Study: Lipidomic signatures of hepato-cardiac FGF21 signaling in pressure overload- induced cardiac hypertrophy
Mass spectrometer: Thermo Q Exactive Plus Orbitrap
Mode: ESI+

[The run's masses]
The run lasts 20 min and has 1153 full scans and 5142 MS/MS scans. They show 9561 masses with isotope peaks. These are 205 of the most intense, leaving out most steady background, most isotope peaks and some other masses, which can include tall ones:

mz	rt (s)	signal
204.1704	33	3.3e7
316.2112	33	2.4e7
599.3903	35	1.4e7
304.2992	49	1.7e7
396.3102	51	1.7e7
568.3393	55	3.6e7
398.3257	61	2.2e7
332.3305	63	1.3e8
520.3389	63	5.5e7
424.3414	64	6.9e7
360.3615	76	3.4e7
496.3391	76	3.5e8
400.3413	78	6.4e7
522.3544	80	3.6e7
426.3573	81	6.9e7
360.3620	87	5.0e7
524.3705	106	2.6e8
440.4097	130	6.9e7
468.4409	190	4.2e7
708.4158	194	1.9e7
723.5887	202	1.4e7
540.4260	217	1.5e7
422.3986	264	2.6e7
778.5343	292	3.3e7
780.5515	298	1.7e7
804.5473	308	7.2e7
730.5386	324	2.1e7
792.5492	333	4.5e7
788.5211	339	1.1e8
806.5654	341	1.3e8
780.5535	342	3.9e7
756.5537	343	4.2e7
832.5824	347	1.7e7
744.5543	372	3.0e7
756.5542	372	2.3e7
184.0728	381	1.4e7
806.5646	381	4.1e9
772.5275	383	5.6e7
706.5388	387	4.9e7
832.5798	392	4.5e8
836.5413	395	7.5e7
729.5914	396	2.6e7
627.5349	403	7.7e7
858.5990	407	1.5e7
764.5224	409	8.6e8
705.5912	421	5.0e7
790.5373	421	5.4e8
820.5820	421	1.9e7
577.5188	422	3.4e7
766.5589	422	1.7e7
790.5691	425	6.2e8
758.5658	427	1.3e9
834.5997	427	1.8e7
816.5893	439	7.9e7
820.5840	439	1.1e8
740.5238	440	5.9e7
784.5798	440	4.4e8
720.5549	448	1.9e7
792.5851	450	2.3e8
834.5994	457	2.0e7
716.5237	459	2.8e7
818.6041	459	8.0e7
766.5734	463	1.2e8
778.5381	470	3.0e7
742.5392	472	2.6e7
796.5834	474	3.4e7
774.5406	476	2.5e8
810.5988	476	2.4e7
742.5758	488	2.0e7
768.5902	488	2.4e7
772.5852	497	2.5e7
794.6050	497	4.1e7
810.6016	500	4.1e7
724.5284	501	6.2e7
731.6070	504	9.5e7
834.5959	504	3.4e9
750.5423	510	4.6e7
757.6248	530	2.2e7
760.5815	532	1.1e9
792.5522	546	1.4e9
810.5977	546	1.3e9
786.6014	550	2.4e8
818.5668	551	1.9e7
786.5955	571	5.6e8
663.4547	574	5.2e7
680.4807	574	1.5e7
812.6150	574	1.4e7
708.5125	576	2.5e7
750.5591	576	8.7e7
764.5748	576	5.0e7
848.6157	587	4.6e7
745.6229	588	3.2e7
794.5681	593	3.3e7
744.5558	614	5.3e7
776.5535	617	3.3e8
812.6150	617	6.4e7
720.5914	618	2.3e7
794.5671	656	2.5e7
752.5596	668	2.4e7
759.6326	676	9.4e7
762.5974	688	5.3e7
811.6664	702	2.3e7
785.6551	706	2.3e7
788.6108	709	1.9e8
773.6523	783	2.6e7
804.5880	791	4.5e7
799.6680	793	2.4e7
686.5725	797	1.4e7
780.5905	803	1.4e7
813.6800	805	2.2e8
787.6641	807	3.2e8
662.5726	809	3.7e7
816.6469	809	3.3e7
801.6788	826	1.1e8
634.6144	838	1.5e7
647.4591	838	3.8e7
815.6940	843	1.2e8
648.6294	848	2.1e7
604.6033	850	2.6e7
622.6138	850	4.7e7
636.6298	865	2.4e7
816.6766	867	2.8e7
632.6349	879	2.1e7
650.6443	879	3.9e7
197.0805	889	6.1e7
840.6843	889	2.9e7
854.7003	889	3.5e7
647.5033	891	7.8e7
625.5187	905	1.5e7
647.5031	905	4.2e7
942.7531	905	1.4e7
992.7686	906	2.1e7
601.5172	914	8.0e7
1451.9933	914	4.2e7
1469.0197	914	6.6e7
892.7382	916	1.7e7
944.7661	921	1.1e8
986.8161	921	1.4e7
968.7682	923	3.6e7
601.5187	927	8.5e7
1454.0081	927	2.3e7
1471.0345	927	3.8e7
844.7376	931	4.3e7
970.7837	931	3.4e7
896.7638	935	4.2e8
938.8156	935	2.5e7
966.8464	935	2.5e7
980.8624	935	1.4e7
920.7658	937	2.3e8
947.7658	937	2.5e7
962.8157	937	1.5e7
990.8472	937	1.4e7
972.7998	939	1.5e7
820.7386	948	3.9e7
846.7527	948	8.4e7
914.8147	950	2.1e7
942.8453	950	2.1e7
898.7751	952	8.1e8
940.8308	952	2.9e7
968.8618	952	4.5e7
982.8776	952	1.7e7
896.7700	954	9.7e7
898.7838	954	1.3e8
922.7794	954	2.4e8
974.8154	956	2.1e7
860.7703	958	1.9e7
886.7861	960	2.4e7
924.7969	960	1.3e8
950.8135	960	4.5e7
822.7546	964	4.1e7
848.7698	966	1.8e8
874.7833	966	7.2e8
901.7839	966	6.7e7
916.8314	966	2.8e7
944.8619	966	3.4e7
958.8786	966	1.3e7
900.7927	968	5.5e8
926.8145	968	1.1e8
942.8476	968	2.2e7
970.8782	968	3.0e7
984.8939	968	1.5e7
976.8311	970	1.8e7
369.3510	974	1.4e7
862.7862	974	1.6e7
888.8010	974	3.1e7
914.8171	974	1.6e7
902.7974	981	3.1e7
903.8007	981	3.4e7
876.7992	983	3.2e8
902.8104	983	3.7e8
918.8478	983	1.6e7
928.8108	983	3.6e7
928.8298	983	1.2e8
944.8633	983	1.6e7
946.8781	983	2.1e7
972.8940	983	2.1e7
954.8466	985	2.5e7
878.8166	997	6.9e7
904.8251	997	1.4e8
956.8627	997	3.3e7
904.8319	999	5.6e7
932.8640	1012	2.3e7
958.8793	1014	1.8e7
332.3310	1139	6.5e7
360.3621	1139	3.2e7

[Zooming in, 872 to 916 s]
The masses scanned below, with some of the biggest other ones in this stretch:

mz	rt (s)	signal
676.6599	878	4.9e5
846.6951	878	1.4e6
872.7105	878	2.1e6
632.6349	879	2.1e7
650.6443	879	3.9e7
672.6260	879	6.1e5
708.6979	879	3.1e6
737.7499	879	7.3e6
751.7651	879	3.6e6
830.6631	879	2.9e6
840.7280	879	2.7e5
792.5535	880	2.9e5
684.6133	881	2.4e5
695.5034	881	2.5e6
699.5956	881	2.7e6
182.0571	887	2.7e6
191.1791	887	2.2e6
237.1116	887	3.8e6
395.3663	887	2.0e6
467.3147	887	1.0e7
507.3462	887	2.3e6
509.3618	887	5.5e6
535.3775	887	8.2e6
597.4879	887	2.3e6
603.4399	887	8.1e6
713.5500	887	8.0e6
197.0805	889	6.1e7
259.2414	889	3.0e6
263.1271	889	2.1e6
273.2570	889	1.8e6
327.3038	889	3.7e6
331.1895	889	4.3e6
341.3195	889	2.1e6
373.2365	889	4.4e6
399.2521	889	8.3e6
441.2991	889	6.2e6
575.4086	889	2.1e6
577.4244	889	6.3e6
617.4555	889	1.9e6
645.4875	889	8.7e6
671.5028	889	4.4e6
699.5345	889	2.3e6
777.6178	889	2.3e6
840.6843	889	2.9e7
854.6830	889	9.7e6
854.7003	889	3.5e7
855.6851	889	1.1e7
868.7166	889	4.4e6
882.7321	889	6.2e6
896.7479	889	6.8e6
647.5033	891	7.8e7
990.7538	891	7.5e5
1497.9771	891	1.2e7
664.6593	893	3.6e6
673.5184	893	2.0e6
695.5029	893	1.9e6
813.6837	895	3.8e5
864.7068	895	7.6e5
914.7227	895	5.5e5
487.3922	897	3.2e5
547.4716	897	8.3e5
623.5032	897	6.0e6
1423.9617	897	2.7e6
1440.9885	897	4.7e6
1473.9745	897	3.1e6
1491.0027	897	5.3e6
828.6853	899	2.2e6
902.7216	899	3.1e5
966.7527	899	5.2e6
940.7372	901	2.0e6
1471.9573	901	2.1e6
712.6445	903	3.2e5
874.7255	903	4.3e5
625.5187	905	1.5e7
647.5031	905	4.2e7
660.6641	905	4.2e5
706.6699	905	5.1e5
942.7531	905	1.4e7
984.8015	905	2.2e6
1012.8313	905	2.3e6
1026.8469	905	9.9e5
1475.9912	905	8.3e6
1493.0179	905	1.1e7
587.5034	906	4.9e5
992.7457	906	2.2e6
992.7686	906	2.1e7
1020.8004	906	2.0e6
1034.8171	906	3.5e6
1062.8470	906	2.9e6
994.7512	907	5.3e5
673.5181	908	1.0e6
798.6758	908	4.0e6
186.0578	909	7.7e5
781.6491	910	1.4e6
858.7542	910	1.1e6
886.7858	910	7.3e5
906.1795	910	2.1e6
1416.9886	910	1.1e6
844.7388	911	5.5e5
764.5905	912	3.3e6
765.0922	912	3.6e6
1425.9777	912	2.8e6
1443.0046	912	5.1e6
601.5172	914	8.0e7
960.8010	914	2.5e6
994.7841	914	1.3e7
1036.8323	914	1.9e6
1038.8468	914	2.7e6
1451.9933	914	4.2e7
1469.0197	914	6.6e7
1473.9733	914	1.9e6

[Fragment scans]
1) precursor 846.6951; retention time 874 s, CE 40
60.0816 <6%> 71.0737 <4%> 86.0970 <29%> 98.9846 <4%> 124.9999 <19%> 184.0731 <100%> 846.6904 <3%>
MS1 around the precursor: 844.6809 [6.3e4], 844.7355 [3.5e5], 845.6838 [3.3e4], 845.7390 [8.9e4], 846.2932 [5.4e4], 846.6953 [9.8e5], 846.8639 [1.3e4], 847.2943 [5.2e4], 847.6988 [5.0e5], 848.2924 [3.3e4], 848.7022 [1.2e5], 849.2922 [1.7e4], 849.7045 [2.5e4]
phosphatidylcholine; PC 40:0; C48H96NO8P; [M+H]+. Only the total of carbons and double bonds is known.
Assigned peaks:
- 846.6904 C48H97NO8P+ precursor
- 184.0731 C5H15NO4P+
- 124.9999 C2H6O4P+
- 86.0970 C5H12N+
- 60.0816 C3H10N+

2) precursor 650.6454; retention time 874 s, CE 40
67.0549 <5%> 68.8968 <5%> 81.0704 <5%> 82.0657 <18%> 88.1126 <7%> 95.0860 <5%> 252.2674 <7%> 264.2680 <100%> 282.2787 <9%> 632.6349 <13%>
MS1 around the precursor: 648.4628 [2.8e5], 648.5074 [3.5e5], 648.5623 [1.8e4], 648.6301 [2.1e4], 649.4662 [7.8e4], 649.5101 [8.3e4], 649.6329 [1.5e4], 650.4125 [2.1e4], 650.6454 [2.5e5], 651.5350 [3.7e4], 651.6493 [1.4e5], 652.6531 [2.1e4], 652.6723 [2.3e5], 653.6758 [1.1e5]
Level 3: Cer 18:1;O2/24:0 | C42H83NO3 | [M+H]+.
Assigned peaks:
- 632.6349 C42H82NO2+
- 282.2787 C18H36NO+
- 264.2680 C18H34N+
- 95.0860 C7H11+
- 88.1126 C5H14N+
- 82.0657 C5H8N+
- 81.0704 C6H9+
- 67.0549 C5H7+

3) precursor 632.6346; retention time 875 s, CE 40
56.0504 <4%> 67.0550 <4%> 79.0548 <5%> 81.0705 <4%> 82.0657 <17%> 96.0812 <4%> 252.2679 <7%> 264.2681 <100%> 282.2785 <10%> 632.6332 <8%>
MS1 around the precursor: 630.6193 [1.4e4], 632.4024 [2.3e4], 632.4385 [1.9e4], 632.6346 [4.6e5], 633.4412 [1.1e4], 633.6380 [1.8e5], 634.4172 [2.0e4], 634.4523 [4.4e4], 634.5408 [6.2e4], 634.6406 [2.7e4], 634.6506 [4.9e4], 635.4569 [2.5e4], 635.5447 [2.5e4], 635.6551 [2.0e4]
Elutes with scan 2, and the two masses fit one molecule, C42H83NO3, as [M+H]+ there and [M+H-H2O]+ here. Lipid: Cer 18:1;O2/24:0 (C42H83NO3, [M+H-H2O]+).
Assigned peaks:
- 632.6332 C42H82NO2+ precursor
- 282.2785 C18H36NO+
- 264.2681 C18H34N+
- 252.2679 C17H34N+
- 82.0657 C5H8N+
- 81.0705 C6H9+
- 79.0548 C6H7+
- 67.0550 C5H7+

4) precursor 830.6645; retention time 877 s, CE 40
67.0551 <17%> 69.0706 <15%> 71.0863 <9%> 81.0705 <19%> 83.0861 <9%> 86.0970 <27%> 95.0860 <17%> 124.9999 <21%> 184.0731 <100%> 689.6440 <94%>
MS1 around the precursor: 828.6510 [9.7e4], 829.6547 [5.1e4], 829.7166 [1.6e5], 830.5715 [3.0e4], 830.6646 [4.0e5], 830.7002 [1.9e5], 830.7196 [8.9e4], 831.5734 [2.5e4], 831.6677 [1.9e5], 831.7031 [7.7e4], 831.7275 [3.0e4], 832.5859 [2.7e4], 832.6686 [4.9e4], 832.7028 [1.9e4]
Ion formula C47H93NO8P+; adduct and structure open. Confidence 0.99. Likely class: Glycerophospholipids.
Assigned peaks:
- 689.6440 C45H85O4+
- 184.0731 C5H15NO4P+
- 124.9999 C2H6O4P+
- 95.0860 C7H11+
- 86.0970 C5H12N+
- 83.0861 C6H11+
- 81.0705 C6H9+
- 71.0863 C5H11+
- 69.0706 C5H9+
- 67.0551 C5H7+

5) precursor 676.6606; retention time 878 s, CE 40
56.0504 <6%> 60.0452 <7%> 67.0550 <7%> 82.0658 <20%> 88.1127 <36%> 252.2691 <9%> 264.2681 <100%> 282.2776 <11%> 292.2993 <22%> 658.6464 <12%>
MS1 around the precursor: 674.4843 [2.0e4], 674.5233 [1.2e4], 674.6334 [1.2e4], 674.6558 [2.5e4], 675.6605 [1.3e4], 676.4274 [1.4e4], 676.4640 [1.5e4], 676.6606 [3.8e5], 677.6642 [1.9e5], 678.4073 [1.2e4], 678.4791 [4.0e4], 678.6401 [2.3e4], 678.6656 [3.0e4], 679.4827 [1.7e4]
Lipid: Cer 18:1;O2/26:1 (C44H85NO3, [M+H]+). Double-bond positions are not determined.
Assigned peaks:
- 292.2993 C20H38N+
- 264.2681 C18H34N+
- 252.2691 C17H34N+
- 88.1127 C5H14N+
- 82.0658 C5H8N+
- 67.0550 C5H7+
- 60.0452 C2H6NO+
- 56.0504 C3H6N+

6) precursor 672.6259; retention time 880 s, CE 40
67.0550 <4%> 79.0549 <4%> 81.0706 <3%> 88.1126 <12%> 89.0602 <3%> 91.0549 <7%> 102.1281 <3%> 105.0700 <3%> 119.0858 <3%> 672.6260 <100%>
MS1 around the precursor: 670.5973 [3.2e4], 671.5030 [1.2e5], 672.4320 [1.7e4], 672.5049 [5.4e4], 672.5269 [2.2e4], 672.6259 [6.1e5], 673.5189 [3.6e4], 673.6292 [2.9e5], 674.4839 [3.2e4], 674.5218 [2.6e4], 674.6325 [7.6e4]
Elutes with scan 2, and the two masses fit one molecule, C42H83NO3, as [M+H]+ there and [M+Na]+ here. Lipid Cer 42:1;O2 (C42H83NO3, [M+Na]+); chains and positions are not fixed. Another ion of the same compound would help confirm this. Confidence 0.90.
Assigned peaks:
- 672.6260 C42H83NNaO3+ precursor
- 119.0858 C9H11+
- 105.0700 C8H9+
- 102.1281 C6H16N+
- 91.0549 C7H7+
- 88.1126 C5H14N+
- 81.0706 C6H9+
- 79.0549 C6H7+
- 67.0550 C5H7+

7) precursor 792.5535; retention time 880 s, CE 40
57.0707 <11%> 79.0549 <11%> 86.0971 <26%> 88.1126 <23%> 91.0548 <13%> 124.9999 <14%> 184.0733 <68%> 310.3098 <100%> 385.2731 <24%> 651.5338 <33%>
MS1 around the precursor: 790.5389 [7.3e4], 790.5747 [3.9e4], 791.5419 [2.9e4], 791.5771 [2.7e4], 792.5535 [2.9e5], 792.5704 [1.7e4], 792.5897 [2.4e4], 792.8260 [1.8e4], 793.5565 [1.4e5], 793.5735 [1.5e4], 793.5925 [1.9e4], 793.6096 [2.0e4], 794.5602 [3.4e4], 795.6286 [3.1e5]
Ion formula C45H79NO8P+; adduct and structure open. Confidence 0.99. Likely class: Glycerophospholipids.
Assigned peaks:
- 310.3098 C20H40NO+
- 184.0733 C5H15NO4P+
- 124.9999 C2H6O4P+
- 91.0548 C7H7+
- 88.1126 C5H14N+
- 86.0971 C5H12N+
- 79.0549 C6H7+
- 57.0707 C4H9+

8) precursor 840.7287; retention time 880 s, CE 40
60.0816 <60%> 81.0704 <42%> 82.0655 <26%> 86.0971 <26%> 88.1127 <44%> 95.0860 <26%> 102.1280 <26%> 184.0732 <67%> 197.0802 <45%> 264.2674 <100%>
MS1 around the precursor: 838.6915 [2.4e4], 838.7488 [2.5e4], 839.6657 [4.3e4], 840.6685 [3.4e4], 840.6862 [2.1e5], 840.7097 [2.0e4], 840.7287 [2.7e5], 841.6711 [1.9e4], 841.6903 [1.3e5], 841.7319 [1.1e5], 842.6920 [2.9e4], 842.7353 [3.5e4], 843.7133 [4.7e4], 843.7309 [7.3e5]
Lipid: HexCer 18:1;O2/26:0 (C50H97NO8, [M+H]+). Double-bond positions are not determined.
Assigned peaks:
- 197.0802 C10H13O4+
- 102.1280 C6H16N+
- 95.0860 C7H11+
- 88.1127 C5H14N+
- 82.0655 C5H8N+
- 81.0704 C6H9+

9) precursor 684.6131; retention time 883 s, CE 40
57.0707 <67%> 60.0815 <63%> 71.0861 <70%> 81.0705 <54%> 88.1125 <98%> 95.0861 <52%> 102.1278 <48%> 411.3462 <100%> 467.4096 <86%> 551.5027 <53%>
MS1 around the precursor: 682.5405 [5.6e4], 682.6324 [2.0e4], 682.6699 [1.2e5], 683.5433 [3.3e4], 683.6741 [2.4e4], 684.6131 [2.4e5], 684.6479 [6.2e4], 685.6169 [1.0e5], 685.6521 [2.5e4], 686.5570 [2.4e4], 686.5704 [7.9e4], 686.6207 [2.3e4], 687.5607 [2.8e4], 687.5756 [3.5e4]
Ion formula C41H82NO6+; adduct and structure open. Confidence 1.00.
Assigned peaks:
- 551.5027 C35H67O4+
- 467.4096 C29H55O4+
- 411.3462 C25H47O4+
- 95.0861 C7H11+
- 81.0705 C6H9+
- 71.0861 C5H11+
- 57.0707 C4H9+

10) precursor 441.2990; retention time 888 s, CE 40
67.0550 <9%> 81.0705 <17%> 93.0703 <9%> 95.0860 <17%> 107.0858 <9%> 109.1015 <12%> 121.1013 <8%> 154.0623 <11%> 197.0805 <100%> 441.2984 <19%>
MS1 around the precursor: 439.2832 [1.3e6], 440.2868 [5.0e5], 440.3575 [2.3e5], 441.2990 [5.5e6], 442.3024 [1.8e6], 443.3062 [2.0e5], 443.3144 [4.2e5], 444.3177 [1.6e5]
Ion formula probably C28H41O4+. Confidence 0.89.
Assigned peaks:
- 441.2984 C28H41O4+ precursor
- 197.0805 C10H13O4+
- 154.0623 C8H10O3+•
- 121.1013 C9H13+
- 109.1015 C8H13+
- 107.0858 C8H11+
- 95.0860 C7H11+
- 93.0703 C7H9+
- 81.0705 C6H9+
- 67.0550 C5H7+

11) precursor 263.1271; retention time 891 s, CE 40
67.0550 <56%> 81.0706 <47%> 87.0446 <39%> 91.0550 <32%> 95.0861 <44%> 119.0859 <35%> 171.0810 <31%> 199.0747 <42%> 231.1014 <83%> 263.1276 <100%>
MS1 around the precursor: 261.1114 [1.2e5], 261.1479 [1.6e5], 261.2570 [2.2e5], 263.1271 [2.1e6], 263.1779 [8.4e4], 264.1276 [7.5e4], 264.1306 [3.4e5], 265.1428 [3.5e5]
Ion formula C15H19O4+; adduct and structure open. Confidence 0.95.
Assigned peaks:
- 263.1276 C15H19O4+ precursor
- 231.1014 C14H15O3+
- 199.0747 C13H11O2+
- 171.0810 C12H11O+
- 119.0859 C9H11+
- 95.0861 C7H11+
- 91.0550 C7H7+
- 87.0446 C4H7O2+
- 81.0706 C6H9+
- 67.0550 C5H7+

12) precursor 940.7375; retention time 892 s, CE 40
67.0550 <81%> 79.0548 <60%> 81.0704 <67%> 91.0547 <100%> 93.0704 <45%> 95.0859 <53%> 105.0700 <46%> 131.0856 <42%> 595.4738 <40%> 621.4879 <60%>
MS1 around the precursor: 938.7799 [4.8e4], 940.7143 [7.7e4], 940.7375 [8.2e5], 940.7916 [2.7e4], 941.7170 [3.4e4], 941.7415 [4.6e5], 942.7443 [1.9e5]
Ion formula C61H98NO6+; adduct and structure open. Confidence 1.00. Likely class: Glycerolipids.
Assigned peaks:
- 621.4879 C41H65O4+
- 595.4738 C39H63O4+
- 131.0856 C10H11+
- 105.0700 C8H9+
- 95.0859 C7H11+
- 93.0704 C7H9+
- 91.0547 C7H7+
- 81.0704 C6H9+
- 79.0548 C6H7+
- 67.0550 C5H7+

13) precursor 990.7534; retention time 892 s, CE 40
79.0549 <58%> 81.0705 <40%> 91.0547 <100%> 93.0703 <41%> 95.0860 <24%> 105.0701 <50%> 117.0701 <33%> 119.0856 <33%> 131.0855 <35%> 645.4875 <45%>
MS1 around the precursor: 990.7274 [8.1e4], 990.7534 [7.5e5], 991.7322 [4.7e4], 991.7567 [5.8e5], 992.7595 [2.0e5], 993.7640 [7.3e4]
Ion formula C65H100NO6+; adduct and structure open. Confidence 0.99. Likely class: Glycerolipids.
Assigned peaks:
- 645.4875 C43H65O4+
- 131.0855 C10H11+
- 119.0856 C9H11+
- 117.0701 C9H9+
- 105.0701 C8H9+
- 95.0860 C7H11+
- 93.0703 C7H9+
- 91.0547 C7H7+
- 81.0705 C6H9+
- 79.0549 C6H7+

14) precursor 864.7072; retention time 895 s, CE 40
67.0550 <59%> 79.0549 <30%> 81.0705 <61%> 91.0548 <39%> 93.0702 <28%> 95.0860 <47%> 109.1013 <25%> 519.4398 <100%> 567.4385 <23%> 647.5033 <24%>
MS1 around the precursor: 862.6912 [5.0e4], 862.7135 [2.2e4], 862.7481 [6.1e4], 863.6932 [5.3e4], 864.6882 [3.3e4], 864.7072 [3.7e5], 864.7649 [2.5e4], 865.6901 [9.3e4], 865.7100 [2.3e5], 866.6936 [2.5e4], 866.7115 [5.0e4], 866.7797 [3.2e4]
Ion formula C55H94NO6+; adduct and structure open. Confidence 0.98. Likely class: Glycerolipids.
Assigned peaks:
- 647.5033 C43H67O4+
- 519.4398 C33H59O4+
- 109.1013 C8H13+
- 95.0860 C7H11+
- 93.0702 C7H9+
- 91.0548 C7H7+
- 81.0705 C6H9+
- 79.0549 C6H7+
- 67.0550 C5H7+

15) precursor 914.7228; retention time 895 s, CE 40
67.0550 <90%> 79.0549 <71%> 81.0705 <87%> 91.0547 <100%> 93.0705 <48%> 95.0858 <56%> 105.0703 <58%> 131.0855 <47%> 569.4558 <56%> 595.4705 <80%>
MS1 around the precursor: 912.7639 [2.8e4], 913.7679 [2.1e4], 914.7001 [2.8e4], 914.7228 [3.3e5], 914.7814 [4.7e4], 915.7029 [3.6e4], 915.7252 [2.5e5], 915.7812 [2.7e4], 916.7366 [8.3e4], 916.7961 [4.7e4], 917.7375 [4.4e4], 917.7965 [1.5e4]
Ion formula C59H96NO6+; adduct and structure open. Confidence 1.00. Likely class: Glycerolipids.
Assigned peaks:
- 595.4705 C39H63O4+
- 569.4558 C37H61O4+
- 131.0855 C10H11+
- 105.0703 C8H9+
- 95.0858 C7H11+
- 93.0705 C7H9+
- 91.0547 C7H7+
- 81.0705 C6H9+
- 79.0549 C6H7+
- 67.0550 C5H7+

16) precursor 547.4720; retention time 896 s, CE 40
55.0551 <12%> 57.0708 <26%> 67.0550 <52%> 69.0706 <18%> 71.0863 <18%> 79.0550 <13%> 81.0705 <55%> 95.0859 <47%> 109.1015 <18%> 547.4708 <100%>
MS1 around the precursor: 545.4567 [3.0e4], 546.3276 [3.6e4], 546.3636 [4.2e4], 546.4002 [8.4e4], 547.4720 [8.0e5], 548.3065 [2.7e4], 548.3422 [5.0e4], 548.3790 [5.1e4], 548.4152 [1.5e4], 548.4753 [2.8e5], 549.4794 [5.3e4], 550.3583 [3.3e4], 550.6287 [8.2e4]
Ion formula C35H63O4+; adduct and structure open. Confidence 0.99. Likely class: Glycerolipids.
Assigned peaks:
- 547.4708 C35H63O4+ precursor
- 109.1015 C8H13+
- 95.0859 C7H11+
- 81.0705 C6H9+
- 79.0550 C6H7+
- 71.0863 C5H11+
- 69.0706 C5H9+
- 67.0550 C5H7+
- 57.0708 C4H9+
- 55.0551 C4H7+

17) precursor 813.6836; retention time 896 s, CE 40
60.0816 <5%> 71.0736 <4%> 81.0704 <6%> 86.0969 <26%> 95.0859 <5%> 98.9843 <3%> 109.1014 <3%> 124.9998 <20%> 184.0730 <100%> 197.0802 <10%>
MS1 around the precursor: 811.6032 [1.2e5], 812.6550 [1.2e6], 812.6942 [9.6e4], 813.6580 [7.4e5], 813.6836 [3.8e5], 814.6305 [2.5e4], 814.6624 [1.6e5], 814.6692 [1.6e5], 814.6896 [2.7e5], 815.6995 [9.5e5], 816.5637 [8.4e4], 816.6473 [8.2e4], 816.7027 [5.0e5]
Lipid SM 42:2;O2 (C47H93N2O6P, [M+H]+); chains and positions are not fixed. Confidence 0.97.
Assigned peaks:
- 184.0730 C5H15NO4P+
- 124.9998 C2H6O4P+
- 95.0859 C7H11+
- 86.0969 C5H12N+
- 81.0704 C6H9+
- 60.0816 C3H10N+

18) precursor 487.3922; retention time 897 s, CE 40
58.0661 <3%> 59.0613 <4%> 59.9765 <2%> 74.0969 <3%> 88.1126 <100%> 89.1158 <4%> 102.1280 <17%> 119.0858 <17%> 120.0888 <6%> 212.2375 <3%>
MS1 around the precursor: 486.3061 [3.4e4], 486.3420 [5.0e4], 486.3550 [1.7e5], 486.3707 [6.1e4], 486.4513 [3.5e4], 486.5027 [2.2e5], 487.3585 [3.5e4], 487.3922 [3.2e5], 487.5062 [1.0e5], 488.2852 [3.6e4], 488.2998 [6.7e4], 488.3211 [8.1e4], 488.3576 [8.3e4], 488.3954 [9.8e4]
Ranked ion formulas (unconfirmed): C27H55N2O3S+, score 0.48; C30H51N2O3+, score 0.10. By mass alone: 119.0858 C9H11+, 102.1280 C6H16N+, 88.1126 C5H14N+.

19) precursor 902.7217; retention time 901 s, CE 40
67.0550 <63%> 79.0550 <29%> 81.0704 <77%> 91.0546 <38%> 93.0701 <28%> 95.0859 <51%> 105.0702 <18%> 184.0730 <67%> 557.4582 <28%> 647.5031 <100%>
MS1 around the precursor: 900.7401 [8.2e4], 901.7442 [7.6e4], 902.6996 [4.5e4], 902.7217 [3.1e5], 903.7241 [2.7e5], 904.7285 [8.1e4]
Level 4: C58H96NO6+.
Assigned peaks:
- 647.5031 C43H67O4+
- 557.4582 C36H61O4+
- 105.0702 C8H9+
- 95.0859 C7H11+
- 93.0701 C7H9+
- 91.0546 C7H7+
- 81.0704 C6H9+
- 79.0550 C6H7+
- 67.0550 C5H7+

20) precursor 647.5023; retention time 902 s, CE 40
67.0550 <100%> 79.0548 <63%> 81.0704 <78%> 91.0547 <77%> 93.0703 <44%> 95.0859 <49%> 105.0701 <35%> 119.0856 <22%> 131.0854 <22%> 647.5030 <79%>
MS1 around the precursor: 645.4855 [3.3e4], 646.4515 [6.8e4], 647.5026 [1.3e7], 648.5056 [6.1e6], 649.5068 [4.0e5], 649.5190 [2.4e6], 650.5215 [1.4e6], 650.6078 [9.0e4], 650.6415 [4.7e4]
Ion formula C41H68NaO4+; adduct and structure open. Another ion of the same compound would help confirm this. Confidence 0.97.
Assigned peaks:
- 647.5030 C41H68NaO4+ precursor
- 131.0854 C10H11+
- 119.0856 C9H11+
- 105.0701 C8H9+
- 95.0859 C7H11+
- 93.0703 C7H9+
- 91.0547 C7H7+
- 81.0704 C6H9+
- 79.0548 C6H7+
- 67.0550 C5H7+

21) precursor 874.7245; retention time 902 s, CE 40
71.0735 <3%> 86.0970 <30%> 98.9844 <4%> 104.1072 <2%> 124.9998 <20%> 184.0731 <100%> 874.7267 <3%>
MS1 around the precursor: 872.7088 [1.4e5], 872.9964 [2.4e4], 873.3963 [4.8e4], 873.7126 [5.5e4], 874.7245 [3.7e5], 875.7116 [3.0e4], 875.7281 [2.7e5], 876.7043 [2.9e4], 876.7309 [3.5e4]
Lipid: PC 42:0 (C50H100NO8P, [M+H]+). Sum composition; the individual chains are not resolved.
Assigned peaks:
- 874.7267 C50H101NO8P+ precursor
- 184.0731 C5H15NO4P+
- 124.9998 C2H6O4P+
- 98.9844 H4O4P+
- 86.0970 C5H12N+

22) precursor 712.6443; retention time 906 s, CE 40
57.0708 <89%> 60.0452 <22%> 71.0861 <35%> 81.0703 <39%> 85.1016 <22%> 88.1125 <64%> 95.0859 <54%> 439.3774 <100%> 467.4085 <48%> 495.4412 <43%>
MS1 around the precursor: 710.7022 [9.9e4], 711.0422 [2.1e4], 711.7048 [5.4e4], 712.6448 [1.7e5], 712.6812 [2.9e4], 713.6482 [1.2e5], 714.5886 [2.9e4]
Ion formula C43H86NO6+; adduct and structure open. Confidence 1.00. Likely class: Glycerolipids.
Assigned peaks:
- 495.4412 C31H59O4+
- 467.4085 C29H55O4+
- 439.3774 C27H51O4+
- 95.0859 C7H11+
- 85.1016 C6H13+
- 81.0703 C6H9+
- 71.0861 C5H11+
- 57.0708 C4H9+

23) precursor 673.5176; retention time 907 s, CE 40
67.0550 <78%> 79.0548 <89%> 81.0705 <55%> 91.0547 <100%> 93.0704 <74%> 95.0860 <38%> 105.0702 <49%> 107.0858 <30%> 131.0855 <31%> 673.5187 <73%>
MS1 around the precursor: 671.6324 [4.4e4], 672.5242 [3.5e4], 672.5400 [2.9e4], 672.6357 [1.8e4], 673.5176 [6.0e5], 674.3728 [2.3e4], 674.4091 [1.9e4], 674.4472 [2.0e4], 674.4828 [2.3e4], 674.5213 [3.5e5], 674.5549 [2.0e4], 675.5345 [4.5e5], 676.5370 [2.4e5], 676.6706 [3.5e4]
Ion formula probably C45H69O4+.
Assigned peaks:
- 673.5187 C45H69O4+ precursor
- 131.0855 C10H11+
- 107.0858 C8H11+
- 105.0702 C8H9+
- 95.0860 C7H11+
- 93.0704 C7H9+
- 91.0547 C7H7+
- 81.0705 C6H9+
- 79.0548 C6H7+
- 67.0550 C5H7+

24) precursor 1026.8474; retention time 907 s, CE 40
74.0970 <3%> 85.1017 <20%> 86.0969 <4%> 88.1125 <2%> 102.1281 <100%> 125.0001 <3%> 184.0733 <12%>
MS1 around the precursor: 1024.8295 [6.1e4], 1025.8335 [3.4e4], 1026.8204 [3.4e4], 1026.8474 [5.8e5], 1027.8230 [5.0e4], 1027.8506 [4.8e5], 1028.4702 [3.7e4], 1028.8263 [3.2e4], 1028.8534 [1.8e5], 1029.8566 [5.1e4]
Ion formula probably C67H112NO6+. The call may need more than this one scan. Confidence 0.70.
Assigned peaks:
- 85.1017 C6H13+

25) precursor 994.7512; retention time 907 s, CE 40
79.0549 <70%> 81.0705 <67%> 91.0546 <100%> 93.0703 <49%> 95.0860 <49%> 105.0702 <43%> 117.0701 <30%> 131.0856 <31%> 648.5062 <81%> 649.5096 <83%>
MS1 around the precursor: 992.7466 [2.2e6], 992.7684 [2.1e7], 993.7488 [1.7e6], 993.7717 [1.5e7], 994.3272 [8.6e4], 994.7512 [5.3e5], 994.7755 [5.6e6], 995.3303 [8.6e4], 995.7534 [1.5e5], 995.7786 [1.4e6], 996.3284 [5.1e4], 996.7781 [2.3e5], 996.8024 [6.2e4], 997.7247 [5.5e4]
By mass alone: 131.0856 C10H11+, 117.0701 C9H9+, 105.0702 C8H9+, 95.0860 C7H11+, 93.0703 C7H9+, 91.0546 C7H7+, 81.0705 C6H9+, 79.0549 C6H7+. The spectrum may be mixed.

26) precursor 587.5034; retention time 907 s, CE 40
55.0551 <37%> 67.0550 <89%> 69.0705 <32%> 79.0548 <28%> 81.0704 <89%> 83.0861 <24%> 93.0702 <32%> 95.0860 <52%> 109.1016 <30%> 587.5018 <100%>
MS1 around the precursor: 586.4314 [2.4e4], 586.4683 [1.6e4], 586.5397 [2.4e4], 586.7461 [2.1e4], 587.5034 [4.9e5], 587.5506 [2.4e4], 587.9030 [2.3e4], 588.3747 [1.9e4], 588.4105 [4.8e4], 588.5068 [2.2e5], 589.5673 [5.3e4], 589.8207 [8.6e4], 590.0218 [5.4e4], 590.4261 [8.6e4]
Ion formula probably C38H67O4+.
Assigned peaks:
- 587.5018 C38H67O4+ precursor
- 109.1016 C8H13+
- 95.0860 C7H11+
- 93.0702 C7H9+
- 83.0861 C6H11+
- 81.0704 C6H9+
- 79.0548 C6H7+
- 69.0705 C5H9+
- 67.0550 C5H7+
- 55.0551 C4H7+

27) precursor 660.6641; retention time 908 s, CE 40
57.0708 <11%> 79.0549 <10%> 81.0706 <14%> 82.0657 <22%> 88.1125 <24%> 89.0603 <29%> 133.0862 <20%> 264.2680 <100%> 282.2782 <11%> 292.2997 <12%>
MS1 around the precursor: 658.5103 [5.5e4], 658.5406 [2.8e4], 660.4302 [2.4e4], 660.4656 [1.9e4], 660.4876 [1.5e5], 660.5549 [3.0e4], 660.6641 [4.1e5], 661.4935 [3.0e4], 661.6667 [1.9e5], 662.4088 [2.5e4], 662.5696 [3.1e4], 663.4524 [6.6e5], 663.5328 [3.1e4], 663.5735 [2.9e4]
The fragments point to ceramide: Cer 18:1;O2/26:0, C44H87NO3, [M+H-H2O]+. Double-bond positions are not determined.
Assigned peaks:
- 292.2997 C20H38N+
- 282.2782 C18H36NO+
- 264.2680 C18H34N+
- 88.1125 C5H14N+
- 82.0657 C5H8N+
- 81.0706 C6H9+
- 79.0549 C6H7+
- 57.0708 C4H9+

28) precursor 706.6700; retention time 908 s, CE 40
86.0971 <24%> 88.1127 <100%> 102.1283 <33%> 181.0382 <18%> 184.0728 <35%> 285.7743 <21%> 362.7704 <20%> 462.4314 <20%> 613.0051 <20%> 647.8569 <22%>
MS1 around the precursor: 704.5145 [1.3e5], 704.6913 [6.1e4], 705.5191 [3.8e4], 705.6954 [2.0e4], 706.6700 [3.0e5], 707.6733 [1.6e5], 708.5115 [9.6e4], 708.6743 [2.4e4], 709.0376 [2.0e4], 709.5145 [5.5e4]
By mass alone: 102.1283 C6H16N+, 88.1127 C5H14N+, 86.0971 C5H12N+.

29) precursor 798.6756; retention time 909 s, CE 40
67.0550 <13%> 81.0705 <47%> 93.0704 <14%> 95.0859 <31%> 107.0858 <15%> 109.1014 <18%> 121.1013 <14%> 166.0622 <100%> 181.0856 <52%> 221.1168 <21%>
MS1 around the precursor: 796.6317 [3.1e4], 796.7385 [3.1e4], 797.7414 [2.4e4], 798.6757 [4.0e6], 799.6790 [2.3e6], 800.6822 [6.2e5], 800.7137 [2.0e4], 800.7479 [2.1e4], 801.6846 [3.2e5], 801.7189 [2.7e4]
By mass alone: 121.1013 C9H13+, 109.1014 C8H13+, 107.0858 C8H11+, 95.0859 C7H11+, 93.0704 C7H9+, 81.0705 C6H9+, 67.0550 C5H7+.

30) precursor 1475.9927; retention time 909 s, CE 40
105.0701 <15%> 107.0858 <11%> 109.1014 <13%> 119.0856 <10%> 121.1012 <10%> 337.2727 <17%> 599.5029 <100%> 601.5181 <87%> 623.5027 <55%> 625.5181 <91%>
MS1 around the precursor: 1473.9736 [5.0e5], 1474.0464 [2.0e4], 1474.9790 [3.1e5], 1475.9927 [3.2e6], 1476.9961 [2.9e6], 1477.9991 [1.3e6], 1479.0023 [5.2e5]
Ion formula probably C81H144NaO17P2+. The selected precursor is its M+2 isotope peak.

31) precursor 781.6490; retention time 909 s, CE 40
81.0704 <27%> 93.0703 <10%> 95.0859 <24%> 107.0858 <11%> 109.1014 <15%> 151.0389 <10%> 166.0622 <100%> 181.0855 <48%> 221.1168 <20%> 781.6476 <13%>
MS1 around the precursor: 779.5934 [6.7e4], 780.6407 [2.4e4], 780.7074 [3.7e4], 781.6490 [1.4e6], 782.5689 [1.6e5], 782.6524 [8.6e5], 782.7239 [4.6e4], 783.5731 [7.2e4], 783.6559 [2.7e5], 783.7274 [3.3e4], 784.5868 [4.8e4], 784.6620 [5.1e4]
By mass alone: 109.1014 C8H13+, 107.0858 C8H11+, 95.0859 C7H11+, 93.0703 C7H9+, 81.0704 C6H9+.

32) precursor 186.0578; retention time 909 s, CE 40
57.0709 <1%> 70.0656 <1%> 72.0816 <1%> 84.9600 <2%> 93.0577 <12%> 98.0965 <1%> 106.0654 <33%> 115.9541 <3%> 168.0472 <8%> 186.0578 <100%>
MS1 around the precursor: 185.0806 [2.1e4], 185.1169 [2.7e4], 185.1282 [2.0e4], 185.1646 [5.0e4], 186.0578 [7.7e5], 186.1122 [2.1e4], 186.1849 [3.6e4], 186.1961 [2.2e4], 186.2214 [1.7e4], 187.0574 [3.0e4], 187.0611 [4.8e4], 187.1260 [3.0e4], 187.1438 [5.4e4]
Ion formula probably C8H12NO2S+. The call may need more than this one scan. Confidence 0.84.
Assigned peaks:
- 186.0578 C8H12NO2S+ precursor
- 168.0472 C8H10NOS+
- 106.0654 C7H8N+
- 93.0577 C6H7N+•

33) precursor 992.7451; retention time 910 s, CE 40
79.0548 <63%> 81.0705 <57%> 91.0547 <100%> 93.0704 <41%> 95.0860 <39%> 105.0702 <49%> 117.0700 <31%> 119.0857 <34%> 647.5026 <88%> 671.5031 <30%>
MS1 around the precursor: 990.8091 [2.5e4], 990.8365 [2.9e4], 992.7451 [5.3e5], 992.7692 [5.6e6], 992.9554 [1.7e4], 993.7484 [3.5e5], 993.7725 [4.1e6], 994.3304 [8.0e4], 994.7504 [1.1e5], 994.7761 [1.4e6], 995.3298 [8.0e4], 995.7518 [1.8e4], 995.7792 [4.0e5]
By mass alone: 119.0857 C9H11+, 117.0700 C9H9+, 105.0702 C8H9+, 95.0860 C7H11+, 93.0704 C7H9+, 91.0547 C7H7+, 81.0705 C6H9+, 79.0548 C6H7+. The spectrum may be mixed.

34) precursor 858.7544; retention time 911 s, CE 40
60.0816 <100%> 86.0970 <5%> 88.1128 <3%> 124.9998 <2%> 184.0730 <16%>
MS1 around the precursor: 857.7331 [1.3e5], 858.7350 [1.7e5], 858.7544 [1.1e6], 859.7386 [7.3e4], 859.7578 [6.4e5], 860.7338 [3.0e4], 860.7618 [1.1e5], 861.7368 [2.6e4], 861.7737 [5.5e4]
Ion formula probably C54H100NO6+. The call may need more than this one scan. Confidence 0.81.

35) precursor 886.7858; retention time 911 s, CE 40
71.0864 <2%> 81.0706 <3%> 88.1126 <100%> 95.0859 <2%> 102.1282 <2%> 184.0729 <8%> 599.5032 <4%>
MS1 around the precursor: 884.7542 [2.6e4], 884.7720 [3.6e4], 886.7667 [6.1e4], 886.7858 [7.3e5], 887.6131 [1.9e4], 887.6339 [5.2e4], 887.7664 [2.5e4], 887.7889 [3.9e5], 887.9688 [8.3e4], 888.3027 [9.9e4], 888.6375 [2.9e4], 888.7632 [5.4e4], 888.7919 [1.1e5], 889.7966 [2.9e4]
Ion formula probably C56H104NO6+. The call may need more than this one scan. Confidence 0.74.
Assigned peaks:
- 599.5032 C39H67O4+

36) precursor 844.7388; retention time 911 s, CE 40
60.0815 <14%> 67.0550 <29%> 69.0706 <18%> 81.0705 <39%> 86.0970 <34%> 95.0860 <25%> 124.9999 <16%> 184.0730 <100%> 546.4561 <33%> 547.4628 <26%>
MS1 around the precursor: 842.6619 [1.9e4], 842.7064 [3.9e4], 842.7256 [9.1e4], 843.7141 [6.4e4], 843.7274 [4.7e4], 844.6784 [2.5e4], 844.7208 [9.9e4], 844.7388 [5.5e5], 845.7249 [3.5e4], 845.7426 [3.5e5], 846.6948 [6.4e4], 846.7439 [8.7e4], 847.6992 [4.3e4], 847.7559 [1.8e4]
By mass alone: 95.0860 C7H11+, 86.0970 C5H12N+, 81.0705 C6H9+, 69.0706 C5H9+, 67.0550 C5H7+, 60.0815 C3H10N+.

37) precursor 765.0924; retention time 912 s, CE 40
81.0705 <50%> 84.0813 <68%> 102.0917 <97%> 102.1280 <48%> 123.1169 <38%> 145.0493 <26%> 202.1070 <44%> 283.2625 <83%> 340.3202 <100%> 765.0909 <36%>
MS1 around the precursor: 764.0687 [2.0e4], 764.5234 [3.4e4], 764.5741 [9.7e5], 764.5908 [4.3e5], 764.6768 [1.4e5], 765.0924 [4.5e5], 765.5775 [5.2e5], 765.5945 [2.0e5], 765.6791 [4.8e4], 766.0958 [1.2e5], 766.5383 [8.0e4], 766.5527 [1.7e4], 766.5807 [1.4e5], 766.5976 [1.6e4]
By mass alone: 123.1169 C9H15+, 102.1280 C6H16N+, 84.0813 C5H10N+, 81.0705 C6H9+. The spectrum may be mixed.

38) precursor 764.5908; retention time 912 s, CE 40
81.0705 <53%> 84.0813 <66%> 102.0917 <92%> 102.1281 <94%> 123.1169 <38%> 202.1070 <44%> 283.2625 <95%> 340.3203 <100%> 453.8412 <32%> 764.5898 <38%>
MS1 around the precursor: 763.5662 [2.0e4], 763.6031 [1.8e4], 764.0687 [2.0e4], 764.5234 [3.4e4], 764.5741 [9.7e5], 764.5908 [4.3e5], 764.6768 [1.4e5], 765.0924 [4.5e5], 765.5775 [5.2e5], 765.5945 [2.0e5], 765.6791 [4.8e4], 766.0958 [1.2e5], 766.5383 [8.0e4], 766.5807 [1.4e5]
By mass alone: 123.1169 C9H15+, 102.1281 C6H16N+, 84.0813 C5H10N+, 81.0705 C6H9+. The spectrum may be mixed.

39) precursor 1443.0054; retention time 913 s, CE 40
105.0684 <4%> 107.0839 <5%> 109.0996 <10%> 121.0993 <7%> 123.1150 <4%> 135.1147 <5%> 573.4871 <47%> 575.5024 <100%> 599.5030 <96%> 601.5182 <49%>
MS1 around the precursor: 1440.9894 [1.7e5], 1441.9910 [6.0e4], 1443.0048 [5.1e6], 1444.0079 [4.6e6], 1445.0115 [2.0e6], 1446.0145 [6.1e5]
Ion formula C79H146NO17P2+; adduct and structure open. This scan alone may not settle the call. Much of the strong signal is not assigned to this ion.

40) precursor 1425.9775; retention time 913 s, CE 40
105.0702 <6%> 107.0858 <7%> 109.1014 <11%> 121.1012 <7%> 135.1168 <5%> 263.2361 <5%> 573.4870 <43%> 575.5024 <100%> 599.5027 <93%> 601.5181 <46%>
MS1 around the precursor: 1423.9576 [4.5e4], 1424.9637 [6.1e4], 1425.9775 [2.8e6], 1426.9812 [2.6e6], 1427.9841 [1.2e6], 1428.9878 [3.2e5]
Ion formula C79H143O17P2+; adduct and structure open. Much of the strong signal is not assigned to this ion.

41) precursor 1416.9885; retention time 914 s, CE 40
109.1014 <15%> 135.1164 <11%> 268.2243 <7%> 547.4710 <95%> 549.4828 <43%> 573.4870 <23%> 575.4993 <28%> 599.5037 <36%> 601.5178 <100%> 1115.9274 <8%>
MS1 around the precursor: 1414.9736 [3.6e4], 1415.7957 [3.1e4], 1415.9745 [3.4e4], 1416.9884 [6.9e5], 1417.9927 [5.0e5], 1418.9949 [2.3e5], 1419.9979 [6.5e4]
Ion formula probably C77H144NO17P2+. Much of the strong signal is not assigned to this ion.

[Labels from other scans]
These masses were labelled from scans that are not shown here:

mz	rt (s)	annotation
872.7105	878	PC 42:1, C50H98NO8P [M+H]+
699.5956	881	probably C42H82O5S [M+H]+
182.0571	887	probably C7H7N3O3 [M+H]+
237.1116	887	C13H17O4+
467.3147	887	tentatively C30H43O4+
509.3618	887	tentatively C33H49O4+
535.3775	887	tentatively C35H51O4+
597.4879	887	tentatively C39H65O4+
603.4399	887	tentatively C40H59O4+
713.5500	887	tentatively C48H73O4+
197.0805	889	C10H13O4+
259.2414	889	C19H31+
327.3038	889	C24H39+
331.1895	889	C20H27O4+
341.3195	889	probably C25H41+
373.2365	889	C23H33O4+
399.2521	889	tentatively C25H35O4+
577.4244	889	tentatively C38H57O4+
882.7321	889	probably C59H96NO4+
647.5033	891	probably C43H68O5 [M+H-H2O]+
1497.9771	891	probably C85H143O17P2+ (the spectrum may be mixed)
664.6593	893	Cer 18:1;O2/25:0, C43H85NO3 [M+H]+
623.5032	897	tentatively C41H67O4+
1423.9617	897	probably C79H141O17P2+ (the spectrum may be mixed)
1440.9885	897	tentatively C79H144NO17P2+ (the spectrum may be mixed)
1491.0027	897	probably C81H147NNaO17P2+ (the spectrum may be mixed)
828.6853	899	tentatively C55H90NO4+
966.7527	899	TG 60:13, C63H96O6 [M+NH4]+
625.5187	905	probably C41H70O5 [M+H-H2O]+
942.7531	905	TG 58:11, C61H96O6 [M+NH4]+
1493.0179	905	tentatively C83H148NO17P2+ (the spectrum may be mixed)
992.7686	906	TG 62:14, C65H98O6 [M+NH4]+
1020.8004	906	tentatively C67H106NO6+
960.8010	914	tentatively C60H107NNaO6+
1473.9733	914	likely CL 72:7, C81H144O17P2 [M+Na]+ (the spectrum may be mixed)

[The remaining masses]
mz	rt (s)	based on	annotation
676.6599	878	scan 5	Cer 18:1;O2/26:1, C44H85NO3 [M+H]+
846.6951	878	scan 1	PC 40:0, C48H96NO8P [M+H]+
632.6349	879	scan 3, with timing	probably [M+H-H2O]+ of the molecule that gives 650.6443 (Cer 18:1;O2/24:0)
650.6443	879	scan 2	Cer 18:1;O2/24:0, C42H83NO3 [M+H]+
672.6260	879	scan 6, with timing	probably [M+Na]+ of the molecule that gives 650.6443 (Cer 18:1;O2/24:0)
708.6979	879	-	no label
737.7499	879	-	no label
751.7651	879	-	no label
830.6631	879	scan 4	C47H93NO8P+
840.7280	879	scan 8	HexCer 18:1;O2/26:0, C50H97NO8 [M+H]+
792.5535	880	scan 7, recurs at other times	C45H79NO8P+ (perhaps background, or a peak's tail)
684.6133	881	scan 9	C41H82NO6+
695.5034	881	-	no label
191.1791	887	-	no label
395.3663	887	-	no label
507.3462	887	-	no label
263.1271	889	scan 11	C15H19O4+
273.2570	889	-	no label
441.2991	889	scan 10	tentatively C28H41O4+
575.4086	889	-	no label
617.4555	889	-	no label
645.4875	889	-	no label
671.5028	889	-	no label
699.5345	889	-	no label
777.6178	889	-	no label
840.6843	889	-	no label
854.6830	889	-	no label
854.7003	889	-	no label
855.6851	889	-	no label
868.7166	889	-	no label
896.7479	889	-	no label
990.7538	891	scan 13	C65H100NO6+
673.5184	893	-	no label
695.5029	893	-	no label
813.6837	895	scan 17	SM 42:2;O2, C47H93N2O6P [M+H]+
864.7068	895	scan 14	C55H94NO6+
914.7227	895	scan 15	C59H96NO6+
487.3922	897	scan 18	no label
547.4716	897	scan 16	C35H63O4+
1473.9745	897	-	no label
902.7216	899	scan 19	C58H96NO6+
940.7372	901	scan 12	C61H98NO6+
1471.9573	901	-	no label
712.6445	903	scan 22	C43H86NO6+
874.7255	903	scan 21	PC 42:0, C50H100NO8P [M+H]+
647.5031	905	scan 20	probably C41H68NaO4+
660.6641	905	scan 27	Cer 18:1;O2/26:0, C44H87NO3 [M+H-H2O]+
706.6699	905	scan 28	no label
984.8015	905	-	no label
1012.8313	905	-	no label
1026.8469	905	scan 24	tentatively C67H112NO6+
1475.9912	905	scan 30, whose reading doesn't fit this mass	no label
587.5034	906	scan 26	tentatively C38H67O4+
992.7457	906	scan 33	no label
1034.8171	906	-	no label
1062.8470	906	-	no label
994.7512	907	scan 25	no label
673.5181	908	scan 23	tentatively C45H69O4+
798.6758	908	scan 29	no label
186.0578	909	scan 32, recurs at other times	tentatively C8H12NO2S+ (perhaps background, or a peak's tail)
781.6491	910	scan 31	no label
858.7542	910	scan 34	tentatively C54H100NO6+
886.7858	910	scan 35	tentatively C56H104NO6+
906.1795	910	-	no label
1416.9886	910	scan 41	tentatively C77H144NO17P2+ (the spectrum may be mixed)
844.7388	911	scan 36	no label
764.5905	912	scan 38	no label
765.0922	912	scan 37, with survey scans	probably an isotope peak of 764.5905
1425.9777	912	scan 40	probably C79H143O17P2+ (the spectrum may be mixed)
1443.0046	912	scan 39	probably C79H146NO17P2+ (the spectrum may be mixed)
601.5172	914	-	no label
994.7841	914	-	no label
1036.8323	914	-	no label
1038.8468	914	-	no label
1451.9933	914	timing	probably [M+H]+ of the molecule that gives 1473.9733 (likely CL 72:7)
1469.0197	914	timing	probably [M+NH4]+ of the molecule that gives 1473.9733 (likely CL 72:7)

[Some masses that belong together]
- At 879 s, 3 masses probably come from one molecule, Cer 18:1;O2/24:0 (C42H83NO3): 650.6443 [M+H]+, 672.6260 [M+Na]+ and 632.6349 [M+H-H2O]+.
- At 914 s, 3 masses probably come from one molecule, likely CL 72:7 (C81H144O17P2): 1473.9733 [M+Na]+, 1451.9933 [M+H]+ and 1469.0197 [M+NH4]+.